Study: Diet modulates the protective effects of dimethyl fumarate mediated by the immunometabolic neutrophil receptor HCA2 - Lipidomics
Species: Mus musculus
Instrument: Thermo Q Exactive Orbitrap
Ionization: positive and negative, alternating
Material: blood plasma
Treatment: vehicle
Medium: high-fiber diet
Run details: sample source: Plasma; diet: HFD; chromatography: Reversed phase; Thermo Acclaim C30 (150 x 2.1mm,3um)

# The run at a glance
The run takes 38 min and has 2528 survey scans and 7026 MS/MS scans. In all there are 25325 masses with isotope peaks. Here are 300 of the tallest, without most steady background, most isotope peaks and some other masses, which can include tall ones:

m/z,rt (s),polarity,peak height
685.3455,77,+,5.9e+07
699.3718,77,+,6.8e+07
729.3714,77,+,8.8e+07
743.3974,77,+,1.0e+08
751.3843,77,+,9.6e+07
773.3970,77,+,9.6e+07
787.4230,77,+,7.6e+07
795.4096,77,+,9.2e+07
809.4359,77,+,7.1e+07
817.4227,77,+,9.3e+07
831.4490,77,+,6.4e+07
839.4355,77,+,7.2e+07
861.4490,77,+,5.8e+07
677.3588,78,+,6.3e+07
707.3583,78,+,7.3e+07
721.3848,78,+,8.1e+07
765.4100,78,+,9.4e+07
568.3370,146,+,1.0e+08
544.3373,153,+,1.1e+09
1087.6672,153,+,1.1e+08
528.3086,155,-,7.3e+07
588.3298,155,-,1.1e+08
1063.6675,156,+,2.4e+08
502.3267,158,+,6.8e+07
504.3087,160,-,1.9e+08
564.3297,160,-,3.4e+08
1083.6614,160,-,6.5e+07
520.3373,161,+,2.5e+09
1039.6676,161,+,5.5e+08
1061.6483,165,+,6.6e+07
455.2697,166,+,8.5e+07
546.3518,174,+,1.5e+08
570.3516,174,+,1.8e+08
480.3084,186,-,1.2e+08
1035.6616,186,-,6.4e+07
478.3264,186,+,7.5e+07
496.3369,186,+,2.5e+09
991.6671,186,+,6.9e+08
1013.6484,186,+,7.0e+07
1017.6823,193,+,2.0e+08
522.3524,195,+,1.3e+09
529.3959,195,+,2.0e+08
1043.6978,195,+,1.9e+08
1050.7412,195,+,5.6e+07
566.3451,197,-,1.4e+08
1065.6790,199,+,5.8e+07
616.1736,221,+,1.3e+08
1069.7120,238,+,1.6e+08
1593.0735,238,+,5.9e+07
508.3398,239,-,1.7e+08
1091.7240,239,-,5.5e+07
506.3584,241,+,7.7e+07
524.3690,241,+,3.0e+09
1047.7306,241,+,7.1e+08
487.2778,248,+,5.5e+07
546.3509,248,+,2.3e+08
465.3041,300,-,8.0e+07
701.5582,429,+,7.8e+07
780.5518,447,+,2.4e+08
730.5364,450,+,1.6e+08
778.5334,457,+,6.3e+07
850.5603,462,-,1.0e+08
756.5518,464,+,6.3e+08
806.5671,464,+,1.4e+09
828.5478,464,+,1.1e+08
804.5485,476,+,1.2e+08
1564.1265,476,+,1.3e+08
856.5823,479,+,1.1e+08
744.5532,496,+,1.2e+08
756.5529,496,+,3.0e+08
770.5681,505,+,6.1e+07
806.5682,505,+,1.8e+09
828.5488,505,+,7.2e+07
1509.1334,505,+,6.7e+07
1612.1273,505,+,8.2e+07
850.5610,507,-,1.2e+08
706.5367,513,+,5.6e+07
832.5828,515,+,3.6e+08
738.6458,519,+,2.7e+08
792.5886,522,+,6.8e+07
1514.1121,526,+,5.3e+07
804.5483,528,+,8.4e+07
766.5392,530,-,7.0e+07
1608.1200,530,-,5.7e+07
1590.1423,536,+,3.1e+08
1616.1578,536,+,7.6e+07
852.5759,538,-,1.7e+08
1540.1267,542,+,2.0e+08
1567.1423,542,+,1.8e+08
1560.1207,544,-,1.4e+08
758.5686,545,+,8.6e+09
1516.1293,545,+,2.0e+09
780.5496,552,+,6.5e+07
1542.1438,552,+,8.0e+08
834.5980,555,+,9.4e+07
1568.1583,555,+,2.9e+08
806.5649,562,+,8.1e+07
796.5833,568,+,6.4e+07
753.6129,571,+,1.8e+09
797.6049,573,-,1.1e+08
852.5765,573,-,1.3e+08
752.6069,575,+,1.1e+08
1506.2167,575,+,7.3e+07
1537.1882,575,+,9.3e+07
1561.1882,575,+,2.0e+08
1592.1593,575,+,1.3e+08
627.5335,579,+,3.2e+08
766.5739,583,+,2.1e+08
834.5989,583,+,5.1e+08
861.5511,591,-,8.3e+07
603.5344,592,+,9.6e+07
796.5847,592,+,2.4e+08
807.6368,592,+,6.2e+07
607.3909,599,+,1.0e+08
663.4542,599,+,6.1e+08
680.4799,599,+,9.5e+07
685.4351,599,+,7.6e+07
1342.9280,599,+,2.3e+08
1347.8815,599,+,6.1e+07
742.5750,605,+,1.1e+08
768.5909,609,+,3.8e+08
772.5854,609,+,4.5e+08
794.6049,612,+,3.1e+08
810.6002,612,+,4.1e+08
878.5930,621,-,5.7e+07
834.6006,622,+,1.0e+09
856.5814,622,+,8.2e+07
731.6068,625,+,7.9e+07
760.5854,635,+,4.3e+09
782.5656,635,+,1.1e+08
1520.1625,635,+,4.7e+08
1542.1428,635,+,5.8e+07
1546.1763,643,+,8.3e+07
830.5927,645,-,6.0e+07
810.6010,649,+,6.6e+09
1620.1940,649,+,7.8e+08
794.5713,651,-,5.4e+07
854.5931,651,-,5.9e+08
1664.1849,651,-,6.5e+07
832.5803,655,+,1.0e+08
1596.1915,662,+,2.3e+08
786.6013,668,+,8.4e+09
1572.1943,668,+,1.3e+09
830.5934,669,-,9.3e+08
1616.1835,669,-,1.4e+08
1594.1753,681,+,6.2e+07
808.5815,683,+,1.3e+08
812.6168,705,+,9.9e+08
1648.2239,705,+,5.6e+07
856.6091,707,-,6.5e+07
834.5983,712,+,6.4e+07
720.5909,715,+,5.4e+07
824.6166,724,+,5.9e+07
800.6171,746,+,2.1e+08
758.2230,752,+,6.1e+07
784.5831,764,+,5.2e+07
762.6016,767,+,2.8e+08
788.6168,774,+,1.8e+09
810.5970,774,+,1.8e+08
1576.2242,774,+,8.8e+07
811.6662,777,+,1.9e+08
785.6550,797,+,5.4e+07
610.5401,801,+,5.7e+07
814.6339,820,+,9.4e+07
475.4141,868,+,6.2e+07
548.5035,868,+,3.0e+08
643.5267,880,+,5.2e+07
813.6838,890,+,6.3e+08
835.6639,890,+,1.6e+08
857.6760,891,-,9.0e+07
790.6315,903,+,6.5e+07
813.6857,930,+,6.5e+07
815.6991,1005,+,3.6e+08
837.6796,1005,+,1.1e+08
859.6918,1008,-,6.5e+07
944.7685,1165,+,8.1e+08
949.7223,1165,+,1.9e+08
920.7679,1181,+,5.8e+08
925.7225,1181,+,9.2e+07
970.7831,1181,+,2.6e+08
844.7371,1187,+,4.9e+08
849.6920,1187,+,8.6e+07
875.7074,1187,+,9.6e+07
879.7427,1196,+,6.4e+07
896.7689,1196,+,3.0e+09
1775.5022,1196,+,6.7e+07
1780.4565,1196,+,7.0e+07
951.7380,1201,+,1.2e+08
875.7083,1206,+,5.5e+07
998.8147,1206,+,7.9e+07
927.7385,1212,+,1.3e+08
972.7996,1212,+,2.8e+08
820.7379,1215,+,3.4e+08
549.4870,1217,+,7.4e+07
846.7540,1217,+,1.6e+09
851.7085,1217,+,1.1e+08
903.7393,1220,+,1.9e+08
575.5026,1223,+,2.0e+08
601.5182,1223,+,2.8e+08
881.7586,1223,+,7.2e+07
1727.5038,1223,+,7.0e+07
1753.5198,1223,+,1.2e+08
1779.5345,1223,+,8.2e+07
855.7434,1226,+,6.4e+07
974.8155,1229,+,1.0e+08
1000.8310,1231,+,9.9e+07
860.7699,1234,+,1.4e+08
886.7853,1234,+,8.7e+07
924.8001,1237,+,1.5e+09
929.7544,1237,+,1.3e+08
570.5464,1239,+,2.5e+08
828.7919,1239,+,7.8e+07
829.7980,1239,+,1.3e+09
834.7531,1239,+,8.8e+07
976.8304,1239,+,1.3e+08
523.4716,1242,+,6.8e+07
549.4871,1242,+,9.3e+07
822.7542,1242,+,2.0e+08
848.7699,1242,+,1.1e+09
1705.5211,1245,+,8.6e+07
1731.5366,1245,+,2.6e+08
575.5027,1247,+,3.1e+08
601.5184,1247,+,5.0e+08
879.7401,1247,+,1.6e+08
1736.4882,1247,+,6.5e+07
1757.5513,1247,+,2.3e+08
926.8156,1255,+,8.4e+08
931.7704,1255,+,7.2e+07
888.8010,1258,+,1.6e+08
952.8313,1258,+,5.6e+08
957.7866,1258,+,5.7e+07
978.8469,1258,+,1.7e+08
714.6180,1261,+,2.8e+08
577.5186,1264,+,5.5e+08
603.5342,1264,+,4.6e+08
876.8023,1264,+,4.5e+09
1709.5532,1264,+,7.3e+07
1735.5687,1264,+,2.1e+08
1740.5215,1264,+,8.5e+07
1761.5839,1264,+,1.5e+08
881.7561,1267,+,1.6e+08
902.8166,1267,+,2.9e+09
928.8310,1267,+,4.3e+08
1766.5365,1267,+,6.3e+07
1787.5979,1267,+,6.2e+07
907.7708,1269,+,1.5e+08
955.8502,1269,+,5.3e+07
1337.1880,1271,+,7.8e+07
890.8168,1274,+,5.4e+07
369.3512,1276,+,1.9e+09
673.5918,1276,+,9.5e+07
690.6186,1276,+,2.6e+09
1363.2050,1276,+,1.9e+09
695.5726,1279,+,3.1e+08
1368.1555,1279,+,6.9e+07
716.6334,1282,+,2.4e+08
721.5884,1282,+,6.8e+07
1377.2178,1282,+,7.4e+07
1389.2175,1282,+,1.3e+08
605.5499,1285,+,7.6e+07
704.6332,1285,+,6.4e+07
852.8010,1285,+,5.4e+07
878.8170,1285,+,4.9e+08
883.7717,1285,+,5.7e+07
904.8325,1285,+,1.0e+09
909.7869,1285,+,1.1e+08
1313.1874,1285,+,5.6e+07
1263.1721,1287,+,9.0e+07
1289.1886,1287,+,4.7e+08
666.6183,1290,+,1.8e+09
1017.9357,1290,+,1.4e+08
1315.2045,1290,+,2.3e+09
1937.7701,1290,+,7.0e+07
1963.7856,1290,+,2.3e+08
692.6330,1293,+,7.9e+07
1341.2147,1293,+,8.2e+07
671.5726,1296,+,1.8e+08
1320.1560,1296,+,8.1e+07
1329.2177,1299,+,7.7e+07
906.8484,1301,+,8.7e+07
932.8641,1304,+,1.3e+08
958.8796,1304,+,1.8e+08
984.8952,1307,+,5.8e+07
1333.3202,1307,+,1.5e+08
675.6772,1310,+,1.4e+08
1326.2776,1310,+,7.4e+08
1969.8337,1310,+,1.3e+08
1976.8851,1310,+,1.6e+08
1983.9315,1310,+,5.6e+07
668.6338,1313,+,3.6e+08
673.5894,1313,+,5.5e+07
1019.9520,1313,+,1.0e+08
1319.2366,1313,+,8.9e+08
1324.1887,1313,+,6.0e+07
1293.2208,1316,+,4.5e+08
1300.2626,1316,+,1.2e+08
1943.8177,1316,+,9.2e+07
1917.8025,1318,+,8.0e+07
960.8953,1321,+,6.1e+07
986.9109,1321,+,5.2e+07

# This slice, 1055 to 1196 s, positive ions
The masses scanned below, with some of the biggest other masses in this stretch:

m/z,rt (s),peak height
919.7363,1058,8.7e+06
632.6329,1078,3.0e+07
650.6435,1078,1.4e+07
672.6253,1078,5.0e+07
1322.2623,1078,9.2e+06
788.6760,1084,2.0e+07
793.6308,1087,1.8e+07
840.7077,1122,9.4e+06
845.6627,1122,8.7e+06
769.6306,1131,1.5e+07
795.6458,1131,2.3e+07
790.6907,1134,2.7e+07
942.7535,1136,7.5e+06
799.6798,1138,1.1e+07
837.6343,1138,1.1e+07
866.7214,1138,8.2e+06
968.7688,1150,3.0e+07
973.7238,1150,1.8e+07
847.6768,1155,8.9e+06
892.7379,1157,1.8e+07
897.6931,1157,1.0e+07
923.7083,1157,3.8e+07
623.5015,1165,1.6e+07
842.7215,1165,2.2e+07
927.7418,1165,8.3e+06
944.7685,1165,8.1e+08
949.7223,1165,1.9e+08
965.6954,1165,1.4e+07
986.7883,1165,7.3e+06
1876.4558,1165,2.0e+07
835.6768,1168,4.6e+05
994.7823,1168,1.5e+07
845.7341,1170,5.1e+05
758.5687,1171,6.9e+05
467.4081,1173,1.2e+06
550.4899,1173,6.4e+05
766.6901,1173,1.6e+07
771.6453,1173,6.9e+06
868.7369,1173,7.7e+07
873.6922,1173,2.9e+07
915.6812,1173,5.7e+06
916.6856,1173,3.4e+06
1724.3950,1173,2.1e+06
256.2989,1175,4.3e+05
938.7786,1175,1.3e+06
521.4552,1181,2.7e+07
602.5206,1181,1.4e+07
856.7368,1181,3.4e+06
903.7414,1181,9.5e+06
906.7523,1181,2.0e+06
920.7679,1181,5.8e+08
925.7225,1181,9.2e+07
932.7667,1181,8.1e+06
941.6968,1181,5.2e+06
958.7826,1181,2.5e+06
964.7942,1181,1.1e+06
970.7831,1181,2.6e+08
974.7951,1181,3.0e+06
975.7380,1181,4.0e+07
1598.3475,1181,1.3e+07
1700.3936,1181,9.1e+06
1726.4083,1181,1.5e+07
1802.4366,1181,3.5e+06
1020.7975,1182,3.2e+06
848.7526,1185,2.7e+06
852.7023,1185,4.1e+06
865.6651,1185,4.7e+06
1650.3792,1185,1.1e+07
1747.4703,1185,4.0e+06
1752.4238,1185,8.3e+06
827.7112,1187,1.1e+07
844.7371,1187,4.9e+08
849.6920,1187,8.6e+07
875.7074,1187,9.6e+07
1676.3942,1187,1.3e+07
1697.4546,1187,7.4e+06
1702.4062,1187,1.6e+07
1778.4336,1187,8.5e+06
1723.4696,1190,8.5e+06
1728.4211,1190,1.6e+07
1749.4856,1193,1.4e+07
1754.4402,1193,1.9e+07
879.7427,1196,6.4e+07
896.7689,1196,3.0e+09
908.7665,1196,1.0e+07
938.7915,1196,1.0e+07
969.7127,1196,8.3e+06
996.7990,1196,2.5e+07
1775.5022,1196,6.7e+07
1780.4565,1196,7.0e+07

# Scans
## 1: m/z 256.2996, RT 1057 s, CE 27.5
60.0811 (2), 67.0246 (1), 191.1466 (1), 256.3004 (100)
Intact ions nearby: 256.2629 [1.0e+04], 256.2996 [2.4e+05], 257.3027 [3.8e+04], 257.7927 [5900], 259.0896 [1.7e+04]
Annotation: The ion is C17H38N+.
Fragment ions:
60.0811 C3H10N+
256.3004 precursor

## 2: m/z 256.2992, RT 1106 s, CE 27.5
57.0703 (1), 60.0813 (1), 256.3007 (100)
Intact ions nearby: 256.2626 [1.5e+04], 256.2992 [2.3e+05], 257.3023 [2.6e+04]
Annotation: [M]+ of C17H38N; probably Trimethyltetradecylammonium, CCCCCCCCCCCCCC[N+](C)(C)C or a near isomer. Class: Organonitrogen compounds.
Chance of each structure for C17H38N [M]+:
Trimethyltetradecylammonium, CCCCCCCCCCCCCC[N+](C)(C)C, p=47%
other, p=53%
Fragment ions:
57.0703 C4H9+
60.0813 C3H10N+
256.3007 precursor

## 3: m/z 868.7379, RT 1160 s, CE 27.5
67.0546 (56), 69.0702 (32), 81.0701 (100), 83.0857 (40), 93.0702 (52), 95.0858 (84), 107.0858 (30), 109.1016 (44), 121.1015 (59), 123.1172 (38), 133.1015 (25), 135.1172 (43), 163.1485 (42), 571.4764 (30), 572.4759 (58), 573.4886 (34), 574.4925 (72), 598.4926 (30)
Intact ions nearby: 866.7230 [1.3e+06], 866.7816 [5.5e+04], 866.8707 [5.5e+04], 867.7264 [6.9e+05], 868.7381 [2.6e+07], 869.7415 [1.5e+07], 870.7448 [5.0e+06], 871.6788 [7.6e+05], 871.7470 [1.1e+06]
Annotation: Lipid: TG 52:6 (C55H94O6, [M+NH4]+).
Fragment ions:
67.0546 C5H7+
69.0702 C5H9+
81.0701 C6H9+
83.0857 C6H11+
93.0702 C7H9+
95.0858 C7H11+
107.0858 C8H11+
109.1016 C8H13+
121.1015 C9H13+
123.1172 C9H15+
133.1015 C10H13+
135.1172 C10H15+
163.1485 C12H19+
571.4764 C37H63O4+
573.4886 C37H65O4+

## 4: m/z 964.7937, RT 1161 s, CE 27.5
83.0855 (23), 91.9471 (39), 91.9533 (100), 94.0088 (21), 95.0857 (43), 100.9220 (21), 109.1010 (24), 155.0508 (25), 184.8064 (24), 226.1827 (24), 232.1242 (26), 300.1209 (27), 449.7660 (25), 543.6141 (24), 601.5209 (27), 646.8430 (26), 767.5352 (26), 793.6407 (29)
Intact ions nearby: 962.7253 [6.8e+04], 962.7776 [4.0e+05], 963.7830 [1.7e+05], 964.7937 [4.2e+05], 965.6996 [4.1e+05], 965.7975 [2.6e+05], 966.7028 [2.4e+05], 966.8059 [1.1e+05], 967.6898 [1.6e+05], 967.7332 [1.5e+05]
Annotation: By mass alone: 95.0857 C7H11+, 83.0855 C6H11+.

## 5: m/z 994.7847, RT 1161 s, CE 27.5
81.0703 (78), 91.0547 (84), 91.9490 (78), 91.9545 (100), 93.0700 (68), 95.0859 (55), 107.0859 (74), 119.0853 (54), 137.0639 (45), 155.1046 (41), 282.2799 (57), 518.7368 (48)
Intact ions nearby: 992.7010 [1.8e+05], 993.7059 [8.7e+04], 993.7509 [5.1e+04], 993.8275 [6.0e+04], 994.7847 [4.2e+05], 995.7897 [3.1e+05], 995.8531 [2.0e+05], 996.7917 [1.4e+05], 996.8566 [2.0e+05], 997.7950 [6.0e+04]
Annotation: The ion is C65H104NO6+. Class: Glycerolipids. A better scan would help confirm this.
Fragment ions:
81.0703 C6H9+
91.0547 C7H7+
93.0700 C7H9+
95.0859 C7H11+
107.0859 C8H11+
119.0853 C9H11+
282.2799 C18H36NO+

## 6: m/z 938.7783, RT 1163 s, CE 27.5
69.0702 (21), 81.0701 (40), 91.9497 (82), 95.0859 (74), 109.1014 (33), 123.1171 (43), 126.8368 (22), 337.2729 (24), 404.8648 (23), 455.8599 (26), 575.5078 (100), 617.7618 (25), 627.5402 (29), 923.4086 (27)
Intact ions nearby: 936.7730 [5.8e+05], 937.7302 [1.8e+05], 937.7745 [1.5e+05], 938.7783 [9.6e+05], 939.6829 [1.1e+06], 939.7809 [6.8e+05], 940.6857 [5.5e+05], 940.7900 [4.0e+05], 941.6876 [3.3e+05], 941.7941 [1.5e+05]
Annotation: Ion formula probably C57H105NNaO7+. Another ion of the same compound would help confirm this.
Fragment ions:
69.0702 C5H9+
81.0701 C6H9+
95.0859 C7H11+
109.1014 C8H13+
123.1171 C9H15+
575.5078 C37H67O4+
627.5402 C41H71O4+

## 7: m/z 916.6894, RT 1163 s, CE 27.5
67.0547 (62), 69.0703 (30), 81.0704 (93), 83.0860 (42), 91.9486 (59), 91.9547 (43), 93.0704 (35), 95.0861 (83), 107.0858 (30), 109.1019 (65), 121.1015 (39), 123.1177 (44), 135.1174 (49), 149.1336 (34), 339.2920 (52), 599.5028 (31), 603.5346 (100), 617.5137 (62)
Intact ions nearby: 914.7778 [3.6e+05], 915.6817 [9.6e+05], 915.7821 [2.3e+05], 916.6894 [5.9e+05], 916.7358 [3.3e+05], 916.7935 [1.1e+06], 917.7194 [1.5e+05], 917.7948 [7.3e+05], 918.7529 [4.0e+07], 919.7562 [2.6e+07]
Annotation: By mass alone: 149.1336 C11H17+, 135.1174 C10H15+, 123.1177 C9H15+, 121.1015 C9H13+, 109.1019 C8H13+, 107.0858 C8H11+, 95.0861 C7H11+, 93.0704 C7H9+, 83.0860 C6H11+, 81.0704 C6H9+, 69.0703 C5H9+, 67.0547 C5H7+. The spectrum may be mixed.

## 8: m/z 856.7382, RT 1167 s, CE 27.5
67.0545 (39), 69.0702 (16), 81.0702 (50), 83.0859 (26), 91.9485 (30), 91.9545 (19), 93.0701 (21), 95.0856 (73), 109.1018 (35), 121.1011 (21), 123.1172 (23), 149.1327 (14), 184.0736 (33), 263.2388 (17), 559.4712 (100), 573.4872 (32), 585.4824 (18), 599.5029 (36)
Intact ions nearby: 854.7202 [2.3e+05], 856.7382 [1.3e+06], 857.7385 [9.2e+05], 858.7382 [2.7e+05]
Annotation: Level 3: TG 51:5 | C54H94O6 | [M+NH4]+.
Fragment ions:
67.0545 C5H7+
69.0702 C5H9+
81.0702 C6H9+
83.0859 C6H11+
93.0701 C7H9+
95.0856 C7H11+
109.1018 C8H13+
121.1011 C9H13+
123.1172 C9H15+
149.1327 C11H17+
263.2388 C18H31O+
559.4712 C36H63O4+
573.4872 C37H65O4+
599.5029 C39H67O4+

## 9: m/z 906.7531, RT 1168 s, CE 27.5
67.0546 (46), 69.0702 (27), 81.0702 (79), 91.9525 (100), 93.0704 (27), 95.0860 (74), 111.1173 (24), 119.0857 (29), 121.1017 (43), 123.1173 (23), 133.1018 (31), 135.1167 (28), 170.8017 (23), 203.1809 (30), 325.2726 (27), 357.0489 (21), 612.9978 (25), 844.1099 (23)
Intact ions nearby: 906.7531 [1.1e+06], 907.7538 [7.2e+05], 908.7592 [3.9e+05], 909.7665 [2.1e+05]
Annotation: Ion formula probably C58H100NO6+.
Fragment ions:
67.0546 C5H7+
69.0702 C5H9+
81.0702 C6H9+
93.0704 C7H9+
95.0860 C7H11+
111.1173 C8H15+
119.0857 C9H11+
121.1017 C9H13+
123.1173 C9H15+
133.1018 C10H13+
135.1167 C10H15+
203.1809 C15H23+
325.2726 C20H37O3+

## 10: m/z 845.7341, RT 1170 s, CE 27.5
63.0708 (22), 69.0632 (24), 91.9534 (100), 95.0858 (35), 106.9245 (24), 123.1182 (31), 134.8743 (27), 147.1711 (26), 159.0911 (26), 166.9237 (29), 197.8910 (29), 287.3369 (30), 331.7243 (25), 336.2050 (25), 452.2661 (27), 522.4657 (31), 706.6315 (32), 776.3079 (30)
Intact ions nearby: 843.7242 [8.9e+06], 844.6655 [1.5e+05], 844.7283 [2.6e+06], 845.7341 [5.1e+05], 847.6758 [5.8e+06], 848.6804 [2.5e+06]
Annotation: Ion formula probably C52H97N2O6+. Another ion of the same compound would help confirm this. Some main peaks are unassigned, so the spectrum may be mixed.

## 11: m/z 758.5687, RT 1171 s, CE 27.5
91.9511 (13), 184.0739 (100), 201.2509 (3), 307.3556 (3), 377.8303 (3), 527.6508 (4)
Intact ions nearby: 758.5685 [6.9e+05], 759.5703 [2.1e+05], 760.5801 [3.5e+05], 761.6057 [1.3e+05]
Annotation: phosphatidylcholine; PC 34:2; C42H80NO8P; [M+H]+.
Fragment ions:
184.0739 C5H15NO4P+

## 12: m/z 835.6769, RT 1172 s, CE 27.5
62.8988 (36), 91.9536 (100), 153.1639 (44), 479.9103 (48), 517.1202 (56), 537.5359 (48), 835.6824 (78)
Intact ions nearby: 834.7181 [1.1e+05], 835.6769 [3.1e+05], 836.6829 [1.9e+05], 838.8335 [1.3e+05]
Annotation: Ion formula probably C52H92NaO6+. Another ion of the same compound would help confirm this. Some main peaks are unassigned, so the spectrum may be mixed.

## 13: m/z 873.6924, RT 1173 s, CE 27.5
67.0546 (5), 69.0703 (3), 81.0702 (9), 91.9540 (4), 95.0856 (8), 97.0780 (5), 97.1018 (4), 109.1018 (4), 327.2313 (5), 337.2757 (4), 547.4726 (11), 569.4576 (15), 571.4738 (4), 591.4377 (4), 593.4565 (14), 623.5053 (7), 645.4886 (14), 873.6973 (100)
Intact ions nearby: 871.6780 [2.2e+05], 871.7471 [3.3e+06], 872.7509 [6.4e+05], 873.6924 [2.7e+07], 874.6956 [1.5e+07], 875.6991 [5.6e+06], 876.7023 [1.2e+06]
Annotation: This mass peaks at the same time as that of scan 3, and together they fit one molecule, C55H94O6, as [M+NH4]+ there and [M+Na]+ here. So this ion is probably C55H94NaO6+.
Fragment ions:
67.0546 C5H7+
69.0703 C5H9+
81.0702 C6H9+
95.0856 C7H11+
97.1018 C7H13+
109.1018 C8H13+
337.2757 C21H37O3+
591.4377 C37H60NaO4+
645.4886 C41H66NaO4+
873.6973 precursor

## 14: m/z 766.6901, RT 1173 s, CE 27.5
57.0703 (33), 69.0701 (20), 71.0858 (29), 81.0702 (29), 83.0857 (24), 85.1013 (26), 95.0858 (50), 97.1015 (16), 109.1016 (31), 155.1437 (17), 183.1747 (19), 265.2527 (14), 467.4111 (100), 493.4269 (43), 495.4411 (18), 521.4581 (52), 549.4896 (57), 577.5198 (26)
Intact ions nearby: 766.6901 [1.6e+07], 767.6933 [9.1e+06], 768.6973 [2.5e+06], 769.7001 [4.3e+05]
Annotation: triacylglycerol; TG 44:1; C47H88O6; [M+NH4]+. Only the total of carbons and double bonds is known.
Fragment ions:
57.0703 C4H9+
69.0701 C5H9+
71.0858 C5H11+
81.0702 C6H9+
83.0857 C6H11+
85.1013 C6H13+
95.0858 C7H11+
97.1015 C7H13+
109.1016 C8H13+
155.1437 C10H19O+
183.1747 C12H23O+
265.2527 C18H33O+
467.4111 C29H55O4+
493.4269 C31H57O4+
495.4411 C31H59O4+
521.4581 C33H61O4+
549.4896 C35H65O4+
577.5198 C37H69O4+

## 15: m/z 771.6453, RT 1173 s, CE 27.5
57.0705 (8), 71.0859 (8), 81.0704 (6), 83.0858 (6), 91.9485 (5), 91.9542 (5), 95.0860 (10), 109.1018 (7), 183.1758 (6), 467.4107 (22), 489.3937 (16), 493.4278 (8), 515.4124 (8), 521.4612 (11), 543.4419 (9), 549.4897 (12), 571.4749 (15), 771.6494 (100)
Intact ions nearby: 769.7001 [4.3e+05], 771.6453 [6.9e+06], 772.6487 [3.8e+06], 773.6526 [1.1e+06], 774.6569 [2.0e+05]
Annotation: Appears at about the same time as scan 14, and the two masses fit one molecule, C47H88O6, as [M+NH4]+ there and [M+Na]+ here. So this ion is probably C47H88NaO6+.
Fragment ions:
57.0705 C4H9+
71.0859 C5H11+
81.0704 C6H9+
83.0858 C6H11+
95.0860 C7H11+
109.1018 C8H13+
183.1758 C12H23O+
515.4124 C31H56NaO4+
521.4612 C33H61O4+
543.4419 C33H60NaO4+
571.4749 C35H64NaO4+
771.6494 precursor

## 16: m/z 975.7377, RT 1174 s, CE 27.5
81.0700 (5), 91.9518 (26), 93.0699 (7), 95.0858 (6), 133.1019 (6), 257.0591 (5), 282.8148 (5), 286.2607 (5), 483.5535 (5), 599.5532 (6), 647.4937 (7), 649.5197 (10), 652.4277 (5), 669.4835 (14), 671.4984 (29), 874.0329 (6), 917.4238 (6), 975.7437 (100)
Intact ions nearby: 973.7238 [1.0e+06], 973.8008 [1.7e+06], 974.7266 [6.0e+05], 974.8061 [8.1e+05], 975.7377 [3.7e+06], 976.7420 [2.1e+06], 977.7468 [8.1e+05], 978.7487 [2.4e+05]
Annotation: Ion formula probably C63H100NaO6+.
Fragment ions:
81.0700 C6H9+
93.0699 C7H9+
95.0858 C7H11+
133.1019 C10H13+
669.4835 C43H66NaO4+
671.4984 C43H68NaO4+
975.7437 precursor

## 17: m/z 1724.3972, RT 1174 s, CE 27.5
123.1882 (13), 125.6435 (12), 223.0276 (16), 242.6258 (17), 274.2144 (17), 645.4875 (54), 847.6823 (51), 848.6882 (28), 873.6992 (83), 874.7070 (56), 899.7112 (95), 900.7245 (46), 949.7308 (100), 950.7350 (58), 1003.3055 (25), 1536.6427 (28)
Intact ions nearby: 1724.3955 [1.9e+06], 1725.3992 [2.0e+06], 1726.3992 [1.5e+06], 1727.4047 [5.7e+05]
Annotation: This mass peaks at the same time as that of scan 3, and the two masses fit one molecule, C55H94O6, as [M+NH4]+ there and [2M+Na]+ here. That would make the ion C110H188NaO12+.

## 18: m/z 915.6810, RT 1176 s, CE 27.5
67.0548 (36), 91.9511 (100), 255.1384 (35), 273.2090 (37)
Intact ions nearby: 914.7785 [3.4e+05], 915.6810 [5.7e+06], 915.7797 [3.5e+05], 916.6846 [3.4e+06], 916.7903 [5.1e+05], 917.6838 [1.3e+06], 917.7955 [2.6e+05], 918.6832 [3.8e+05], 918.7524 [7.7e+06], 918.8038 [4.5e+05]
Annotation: Ion formula probably C57H96KO6+. Another ion of the same compound would help confirm this.
Fragment ions:
67.0548 C5H7+
273.2090 C15H29O4+

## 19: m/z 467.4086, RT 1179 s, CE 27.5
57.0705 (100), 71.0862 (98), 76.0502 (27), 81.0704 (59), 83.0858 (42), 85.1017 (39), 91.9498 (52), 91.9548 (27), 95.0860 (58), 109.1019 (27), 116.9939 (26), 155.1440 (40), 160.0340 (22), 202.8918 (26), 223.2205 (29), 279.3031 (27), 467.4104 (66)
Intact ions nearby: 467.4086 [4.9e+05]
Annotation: Ion formula probably C29H55O4+.
Fragment ions:
57.0705 C4H9+
71.0862 C5H11+
81.0704 C6H9+
83.0858 C6H11+
85.1017 C6H13+
95.0860 C7H11+
109.1019 C8H13+
155.1440 C10H19O+
467.4104 precursor

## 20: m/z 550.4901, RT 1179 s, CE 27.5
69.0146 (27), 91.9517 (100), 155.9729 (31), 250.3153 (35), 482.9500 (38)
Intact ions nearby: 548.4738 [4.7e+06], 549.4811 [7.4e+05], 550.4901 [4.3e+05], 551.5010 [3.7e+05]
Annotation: Ion formula probably C35H65O4+. What was isolated is the M+1 isotope of that ion.

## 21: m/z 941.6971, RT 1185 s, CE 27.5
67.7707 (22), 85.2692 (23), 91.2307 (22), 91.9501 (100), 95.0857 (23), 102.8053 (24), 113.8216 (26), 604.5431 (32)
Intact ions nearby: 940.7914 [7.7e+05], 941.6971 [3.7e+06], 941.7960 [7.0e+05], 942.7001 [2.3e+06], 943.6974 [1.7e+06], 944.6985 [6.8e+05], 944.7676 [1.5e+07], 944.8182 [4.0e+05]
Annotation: The ion is C59H98KO6+. Another ion of the same compound would help confirm this. Some main peaks are unassigned, so the spectrum may be mixed.

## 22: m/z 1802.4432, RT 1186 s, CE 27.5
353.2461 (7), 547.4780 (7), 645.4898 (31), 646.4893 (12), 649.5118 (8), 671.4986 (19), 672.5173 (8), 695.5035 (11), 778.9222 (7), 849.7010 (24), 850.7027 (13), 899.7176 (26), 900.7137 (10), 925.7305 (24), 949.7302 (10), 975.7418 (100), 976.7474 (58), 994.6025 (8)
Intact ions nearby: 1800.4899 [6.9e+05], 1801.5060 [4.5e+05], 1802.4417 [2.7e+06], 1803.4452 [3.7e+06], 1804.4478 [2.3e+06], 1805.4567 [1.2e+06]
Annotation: Ion formula probably C118H193O12+. Another ion of the same compound would help confirm this. Some main peaks are unassigned, so the spectrum may be mixed.

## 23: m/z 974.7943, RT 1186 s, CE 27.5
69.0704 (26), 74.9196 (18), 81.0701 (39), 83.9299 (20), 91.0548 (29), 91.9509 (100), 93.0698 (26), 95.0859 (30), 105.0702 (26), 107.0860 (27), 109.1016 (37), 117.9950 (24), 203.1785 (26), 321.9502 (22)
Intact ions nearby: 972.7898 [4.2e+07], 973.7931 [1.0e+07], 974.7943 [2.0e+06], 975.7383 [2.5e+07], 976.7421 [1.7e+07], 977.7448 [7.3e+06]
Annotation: By mass alone: 109.1016 C8H13+, 107.0860 C8H11+, 105.0702 C8H9+, 95.0859 C7H11+, 93.0698 C7H9+, 91.0548 C7H7+, 81.0701 C6H9+, 69.0704 C5H9+. Possible markers: 91.0548 (benzyl or tropylium).

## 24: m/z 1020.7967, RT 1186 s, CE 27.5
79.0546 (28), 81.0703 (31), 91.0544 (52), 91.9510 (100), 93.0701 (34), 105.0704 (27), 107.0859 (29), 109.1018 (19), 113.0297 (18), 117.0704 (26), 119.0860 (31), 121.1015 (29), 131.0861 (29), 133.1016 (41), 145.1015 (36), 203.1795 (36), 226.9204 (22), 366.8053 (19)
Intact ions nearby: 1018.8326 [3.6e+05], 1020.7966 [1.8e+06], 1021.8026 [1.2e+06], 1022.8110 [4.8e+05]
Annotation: The ion is C67H106NO6+. Class: Glycerolipids. A better scan would help confirm this.
Fragment ions:
79.0546 C6H7+
81.0703 C6H9+
91.0544 C7H7+
93.0701 C7H9+
105.0704 C8H9+
107.0859 C8H11+
109.1018 C8H13+
117.0704 C9H9+
119.0860 C9H11+
121.1015 C9H13+
131.0861 C10H11+
133.1016 C10H13+
145.1015 C11H13+
203.1795 C15H23+

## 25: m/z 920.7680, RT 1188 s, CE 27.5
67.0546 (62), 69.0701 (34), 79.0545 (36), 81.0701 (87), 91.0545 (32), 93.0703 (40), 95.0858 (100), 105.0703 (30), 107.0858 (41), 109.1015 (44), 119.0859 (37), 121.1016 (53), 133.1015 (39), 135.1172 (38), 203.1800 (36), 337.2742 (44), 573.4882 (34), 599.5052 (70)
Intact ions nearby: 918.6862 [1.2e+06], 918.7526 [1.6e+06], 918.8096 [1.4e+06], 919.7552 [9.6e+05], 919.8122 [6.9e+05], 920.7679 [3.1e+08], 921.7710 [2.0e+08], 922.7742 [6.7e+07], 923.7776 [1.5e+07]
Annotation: Comes out with scan 21, and together they fit one molecule, C59H98O6, as [M+K]+ there and [M+NH4]+ here. [M+NH4]+ of TG 56:8, C59H98O6 (rule-based lipid annotation).
Fragment ions:
67.0546 C5H7+
69.0701 C5H9+
79.0545 C6H7+
81.0701 C6H9+
91.0545 C7H7+
93.0703 C7H9+
95.0858 C7H11+
105.0703 C8H9+
107.0858 C8H11+
109.1015 C8H13+
119.0859 C9H11+
121.1016 C9H13+
133.1015 C10H13+
135.1172 C10H15+
203.1800 C15H23+
337.2742 C21H37O3+
573.4882 C37H65O4+
599.5052 C39H67O4+

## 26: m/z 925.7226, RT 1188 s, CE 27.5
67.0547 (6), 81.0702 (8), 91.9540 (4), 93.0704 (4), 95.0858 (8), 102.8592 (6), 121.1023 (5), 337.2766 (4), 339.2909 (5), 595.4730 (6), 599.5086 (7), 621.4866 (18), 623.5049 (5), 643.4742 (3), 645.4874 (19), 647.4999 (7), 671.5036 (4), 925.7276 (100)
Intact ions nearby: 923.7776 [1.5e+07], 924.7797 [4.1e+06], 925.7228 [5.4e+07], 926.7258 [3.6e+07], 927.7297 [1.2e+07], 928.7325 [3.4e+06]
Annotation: Comes out with scan 25, and the two masses fit one molecule, C59H98O6, as [M+NH4]+ there and [M+Na]+ here. That would make the ion C59H98NaO6+.
Fragment ions:
67.0547 C5H7+
81.0702 C6H9+
93.0704 C7H9+
95.0858 C7H11+
121.1023 C9H13+
337.2766 C21H37O3+
339.2909 C21H39O3+
599.5086 C39H67O4+
647.4999 C41H68NaO4+
925.7276 precursor

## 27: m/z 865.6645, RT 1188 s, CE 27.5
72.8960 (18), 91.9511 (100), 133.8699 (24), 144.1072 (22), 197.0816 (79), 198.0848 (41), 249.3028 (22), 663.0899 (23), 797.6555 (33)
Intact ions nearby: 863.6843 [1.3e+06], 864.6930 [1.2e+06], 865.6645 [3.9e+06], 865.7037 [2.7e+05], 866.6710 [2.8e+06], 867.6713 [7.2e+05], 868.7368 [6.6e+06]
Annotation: Ion formula probably C53H94KO6+. Another ion of the same compound would help confirm this. Some main peaks are unassigned, so the spectrum may be mixed.

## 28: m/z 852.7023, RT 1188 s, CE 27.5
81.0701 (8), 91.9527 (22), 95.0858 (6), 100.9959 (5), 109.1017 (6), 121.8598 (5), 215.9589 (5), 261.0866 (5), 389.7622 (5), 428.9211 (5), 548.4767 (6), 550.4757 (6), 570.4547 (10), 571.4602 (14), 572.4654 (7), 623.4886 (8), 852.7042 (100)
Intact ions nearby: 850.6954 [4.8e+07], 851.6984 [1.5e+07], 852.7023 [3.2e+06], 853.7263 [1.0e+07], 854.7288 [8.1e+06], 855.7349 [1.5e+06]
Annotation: Ion formula probably C52H95NNaO6+. Another ion of the same compound would help confirm this.
Fragment ions:
81.0701 C6H9+
95.0858 C7H11+
109.1017 C8H13+
852.7042 precursor

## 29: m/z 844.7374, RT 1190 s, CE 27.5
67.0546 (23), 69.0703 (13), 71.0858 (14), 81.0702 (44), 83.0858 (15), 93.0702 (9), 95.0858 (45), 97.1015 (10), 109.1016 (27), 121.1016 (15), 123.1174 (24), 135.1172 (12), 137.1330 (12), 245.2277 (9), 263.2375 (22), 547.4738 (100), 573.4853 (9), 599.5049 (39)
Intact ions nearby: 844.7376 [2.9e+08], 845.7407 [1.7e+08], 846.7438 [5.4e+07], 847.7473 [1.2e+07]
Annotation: Comes out with scan 27, and the two masses fit one molecule, C53H94O6, as [M+K]+ there and [M+NH4]+ here. triacylglycerol; TG 50:4; C53H94O6; [M+NH4]+.
Fragment ions:
67.0546 C5H7+
69.0703 C5H9+
71.0858 C5H11+
81.0702 C6H9+
83.0858 C6H11+
93.0702 C7H9+
95.0858 C7H11+
97.1015 C7H13+
109.1016 C8H13+
121.1016 C9H13+
123.1174 C9H15+
135.1172 C10H15+
137.1330 C10H17+
245.2277 C18H29+
263.2375 C18H31O+
547.4738 C35H63O4+
573.4853 C37H65O4+
599.5049 C39H67O4+

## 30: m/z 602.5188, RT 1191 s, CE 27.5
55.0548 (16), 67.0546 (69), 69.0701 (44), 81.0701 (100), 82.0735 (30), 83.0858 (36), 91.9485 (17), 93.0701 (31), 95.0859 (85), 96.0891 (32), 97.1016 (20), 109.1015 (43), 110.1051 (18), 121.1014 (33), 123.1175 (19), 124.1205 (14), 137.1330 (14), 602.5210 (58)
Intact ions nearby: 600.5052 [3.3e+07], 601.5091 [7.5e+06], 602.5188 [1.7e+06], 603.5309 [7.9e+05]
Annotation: By mass alone: 137.1330 C10H17+, 123.1175 C9H15+, 121.1014 C9H13+, 109.1015 C8H13+, 97.1016 C7H13+, 95.0859 C7H11+, 93.0701 C7H9+, 83.0858 C6H11+, 81.0701 C6H9+, 69.0701 C5H9+, 67.0546 C5H7+, 55.0548 C4H7+. Candidate ion formulas, none certain: C38H68NO4+, score 0.12.

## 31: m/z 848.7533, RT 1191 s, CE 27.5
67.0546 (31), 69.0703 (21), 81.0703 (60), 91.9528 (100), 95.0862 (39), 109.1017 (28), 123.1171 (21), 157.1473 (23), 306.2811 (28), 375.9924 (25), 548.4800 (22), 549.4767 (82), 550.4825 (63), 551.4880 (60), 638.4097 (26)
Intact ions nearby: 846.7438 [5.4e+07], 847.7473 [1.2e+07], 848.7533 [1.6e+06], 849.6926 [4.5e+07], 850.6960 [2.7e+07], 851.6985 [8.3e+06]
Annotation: By mass alone: 123.1171 C9H15+, 109.1017 C8H13+, 95.0862 C7H11+, 81.0703 C6H9+, 69.0703 C5H9+, 67.0546 C5H7+.

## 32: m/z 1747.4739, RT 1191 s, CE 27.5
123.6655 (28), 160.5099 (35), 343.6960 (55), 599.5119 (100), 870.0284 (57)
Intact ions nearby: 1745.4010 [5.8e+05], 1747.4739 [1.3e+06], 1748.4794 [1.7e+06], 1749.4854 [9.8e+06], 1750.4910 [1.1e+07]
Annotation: Ion formula probably C112H196NO12+. Another ion of the same compound would help confirm this. Some main peaks are unassigned, so the spectrum may be mixed.

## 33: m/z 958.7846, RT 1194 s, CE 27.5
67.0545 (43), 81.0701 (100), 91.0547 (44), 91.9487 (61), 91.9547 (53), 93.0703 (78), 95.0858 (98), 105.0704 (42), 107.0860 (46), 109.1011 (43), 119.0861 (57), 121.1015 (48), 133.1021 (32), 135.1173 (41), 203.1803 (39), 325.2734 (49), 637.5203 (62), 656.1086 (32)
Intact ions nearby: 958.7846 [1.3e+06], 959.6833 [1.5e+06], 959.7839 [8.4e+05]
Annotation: Ion formula probably C62H104NO6+.
Fragment ions:
67.0545 C5H7+
81.0701 C6H9+
91.0547 C7H7+
93.0703 C7H9+
95.0858 C7H11+
105.0704 C8H9+
107.0860 C8H11+
109.1011 C8H13+
119.0861 C9H11+
121.1015 C9H13+
133.1021 C10H13+
135.1173 C10H15+
203.1803 C15H23+
325.2734 C20H37O3+
637.5203 C42H69O4+

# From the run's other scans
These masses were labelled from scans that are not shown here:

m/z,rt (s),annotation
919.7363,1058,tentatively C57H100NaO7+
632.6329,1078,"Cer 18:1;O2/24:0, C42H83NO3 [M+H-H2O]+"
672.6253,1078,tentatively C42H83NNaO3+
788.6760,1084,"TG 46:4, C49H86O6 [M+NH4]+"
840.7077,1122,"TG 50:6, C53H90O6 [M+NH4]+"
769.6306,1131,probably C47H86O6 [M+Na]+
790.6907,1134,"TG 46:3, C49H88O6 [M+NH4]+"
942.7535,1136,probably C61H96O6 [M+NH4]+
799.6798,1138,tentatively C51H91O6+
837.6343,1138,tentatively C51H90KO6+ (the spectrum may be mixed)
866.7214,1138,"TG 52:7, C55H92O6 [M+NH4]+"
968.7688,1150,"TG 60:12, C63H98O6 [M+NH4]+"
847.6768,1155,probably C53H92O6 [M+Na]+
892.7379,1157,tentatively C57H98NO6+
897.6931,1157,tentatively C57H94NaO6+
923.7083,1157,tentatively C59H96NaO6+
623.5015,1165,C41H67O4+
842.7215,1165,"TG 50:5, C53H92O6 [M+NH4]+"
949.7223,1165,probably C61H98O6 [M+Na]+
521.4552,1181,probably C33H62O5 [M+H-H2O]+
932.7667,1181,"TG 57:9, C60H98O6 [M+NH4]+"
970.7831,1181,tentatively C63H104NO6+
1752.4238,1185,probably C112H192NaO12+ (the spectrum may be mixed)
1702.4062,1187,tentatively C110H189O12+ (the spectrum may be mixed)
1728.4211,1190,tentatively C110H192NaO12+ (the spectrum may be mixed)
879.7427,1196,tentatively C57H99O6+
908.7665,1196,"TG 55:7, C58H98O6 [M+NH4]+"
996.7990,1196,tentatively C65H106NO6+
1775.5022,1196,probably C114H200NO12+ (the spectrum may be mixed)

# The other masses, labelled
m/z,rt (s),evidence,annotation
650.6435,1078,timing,probably [M+H]+ of the molecule that gives 672.6253 (tentatively C42H83NO3)
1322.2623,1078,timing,probably [2M+Na]+ of the molecule that gives 632.6329 (Cer 18:1;O2/24:0)
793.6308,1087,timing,probably [M+Na]+ of the molecule that gives 788.6760 (TG 46:4)
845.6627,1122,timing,probably [M+Na]+ of the molecule that gives 840.7077 (TG 50:6)
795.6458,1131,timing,probably [M+Na]+ of the molecule that gives 790.6907 (TG 46:3)
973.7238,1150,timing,probably [M+Na]+ of the molecule that gives 968.7688 (TG 60:12)
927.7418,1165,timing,probably [M+H]+ of the molecule that gives 949.7223 (C61H98O6)
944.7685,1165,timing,probably [M+NH4]+ of the molecule that gives 949.7223 (C61H98O6)
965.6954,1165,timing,probably [M+K]+ of the molecule that gives 949.7223 (C61H98O6)
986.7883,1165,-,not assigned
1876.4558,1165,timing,probably [2M+Na]+ of the molecule that gives 949.7223 (C61H98O6)
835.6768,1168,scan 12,tentatively C52H92NaO6+ (the spectrum may be mixed)
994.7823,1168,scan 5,probably C65H104NO6+
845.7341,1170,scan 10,tentatively C52H97N2O6+ (the spectrum may be mixed)
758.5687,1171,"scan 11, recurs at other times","PC 34:2, C42H80NO8P [M+H]+ (perhaps background, or a peak's tail)"
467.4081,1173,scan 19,tentatively C29H55O4+
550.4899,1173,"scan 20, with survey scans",probably an isotope peak of 549.4871
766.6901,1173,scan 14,"TG 44:1, C47H88O6 [M+NH4]+"
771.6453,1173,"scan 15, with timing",probably [M+Na]+ of the molecule that gives 766.6901 (TG 44:1)
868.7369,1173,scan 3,"TG 52:6, C55H94O6 [M+NH4]+"
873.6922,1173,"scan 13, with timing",probably [M+Na]+ of the molecule that gives 868.7369 (TG 52:6)
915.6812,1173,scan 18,tentatively C57H96KO6+
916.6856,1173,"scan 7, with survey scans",probably an isotope peak of 915.6812
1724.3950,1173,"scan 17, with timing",probably [2M+Na]+ of the molecule that gives 868.7369 (TG 52:6)
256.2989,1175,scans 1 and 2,"likely Trimethyltetradecylammonium or an isomer, C17H38N [M]+, usually a lab contaminant"
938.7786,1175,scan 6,tentatively C57H105NNaO7+
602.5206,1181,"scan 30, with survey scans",probably an isotope peak of 601.5173
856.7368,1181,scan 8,"TG 51:5, C54H94O6 [M+NH4]+"
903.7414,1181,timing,probably [M+H]+ of the molecule that gives 920.7679 (TG 56:8)
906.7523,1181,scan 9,tentatively C58H100NO6+
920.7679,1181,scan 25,"TG 56:8, C59H98O6 [M+NH4]+"
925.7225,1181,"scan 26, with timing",probably [M+Na]+ of the molecule that gives 920.7679 (TG 56:8)
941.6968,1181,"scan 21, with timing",probably [M+K]+ of the molecule that gives 920.7679 (TG 56:8)
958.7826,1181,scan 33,tentatively C62H104NO6+
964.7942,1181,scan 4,not assigned
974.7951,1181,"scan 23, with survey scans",probably an isotope peak of 970.7831
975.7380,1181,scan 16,tentatively C63H100NaO6+
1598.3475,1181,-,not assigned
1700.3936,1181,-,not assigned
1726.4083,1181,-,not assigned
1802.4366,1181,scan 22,tentatively C118H193O12+ (the spectrum may be mixed)
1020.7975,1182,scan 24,probably C67H106NO6+
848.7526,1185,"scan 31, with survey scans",probably an isotope peak of 844.7371
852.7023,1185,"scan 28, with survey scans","probably an isotope peak of 849.6920, and not the ion that its scan alone suggests"
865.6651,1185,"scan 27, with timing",probably [M+K]+ of the molecule that gives 844.7371 (TG 50:4)
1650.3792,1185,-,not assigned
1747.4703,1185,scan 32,tentatively C112H196NO12+ (the spectrum may be mixed)
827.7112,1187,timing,probably [M+H]+ of the molecule that gives 844.7371 (TG 50:4)
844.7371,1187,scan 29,"TG 50:4, C53H94O6 [M+NH4]+"
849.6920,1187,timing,probably [M+Na]+ of the molecule that gives 844.7371 (TG 50:4)
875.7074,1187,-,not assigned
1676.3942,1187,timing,probably [2M+Na]+ of the molecule that gives 844.7371 (TG 50:4)
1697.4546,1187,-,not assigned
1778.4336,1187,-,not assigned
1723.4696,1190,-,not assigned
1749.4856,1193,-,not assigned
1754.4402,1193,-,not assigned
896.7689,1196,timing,probably [M+NH4]+ of the molecule that gives 879.7427 (tentatively C57H98O6)
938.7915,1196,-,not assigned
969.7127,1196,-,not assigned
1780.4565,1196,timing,probably [2M+Na]+ of the molecule that gives 879.7427 (tentatively C57H98O6)

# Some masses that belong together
- At 1078 s, 2 masses probably come from one molecule, Cer 18:1;O2/24:0 (C42H83NO3): 632.6329 [M+H-H2O]+ and 1322.2623 [2M+Na]+.
- At 1078 s, 2 masses probably come from one molecule, C42H83NO3: 672.6253 [M+Na]+ and 650.6435 [M+H]+.
- At 1084 s, 2 masses probably come from one molecule, TG 46:4 (C49H86O6): 788.6760 [M+NH4]+ and 793.6308 [M+Na]+.
- At 1122 s, 2 masses probably come from one molecule, TG 50:6 (C53H90O6): 840.7077 [M+NH4]+ and 845.6627 [M+Na]+.
- At 1134 s, 2 masses probably come from one molecule, TG 46:3 (C49H88O6): 790.6907 [M+NH4]+ and 795.6458 [M+Na]+.
- At 1150 s, 2 masses probably come from one molecule, TG 60:12 (C63H98O6): 968.7688 [M+NH4]+ and 973.7238 [M+Na]+.
- At 1165 s, 5 masses probably come from one molecule, C61H98O6: 949.7223 [M+Na]+, 927.7418 [M+H]+, 944.7685 [M+NH4]+, 965.6954 [M+K]+ and 1876.4558 [2M+Na]+.
- At 1173 s, 3 masses probably come from one molecule, TG 52:6 (C55H94O6): 868.7369 [M+NH4]+, 873.6922 [M+Na]+ and 1724.3950 [2M+Na]+.
- At 1173 s, 2 masses probably come from one molecule, TG 44:1 (C47H88O6): 766.6901 [M+NH4]+ and 771.6453 [M+Na]+.
- At 1181 s, 4 masses probably come from one molecule, TG 56:8 (C59H98O6): 920.7679 [M+NH4]+, 903.7414 [M+H]+, 925.7225 [M+Na]+ and 941.6968 [M+K]+.
- At 1187 s, 5 masses probably come from one molecule, TG 50:4 (C53H94O6): 844.7371 [M+NH4]+, 827.7112 [M+H]+, 849.6920 [M+Na]+, 865.6651 [M+K]+ and 1676.3942 [2M+Na]+.
- At 1196 s, 3 masses probably come from one molecule, C57H98O6: 879.7427 [M+H]+, 896.7689 [M+NH4]+ and 1780.4565 [2M+Na]+.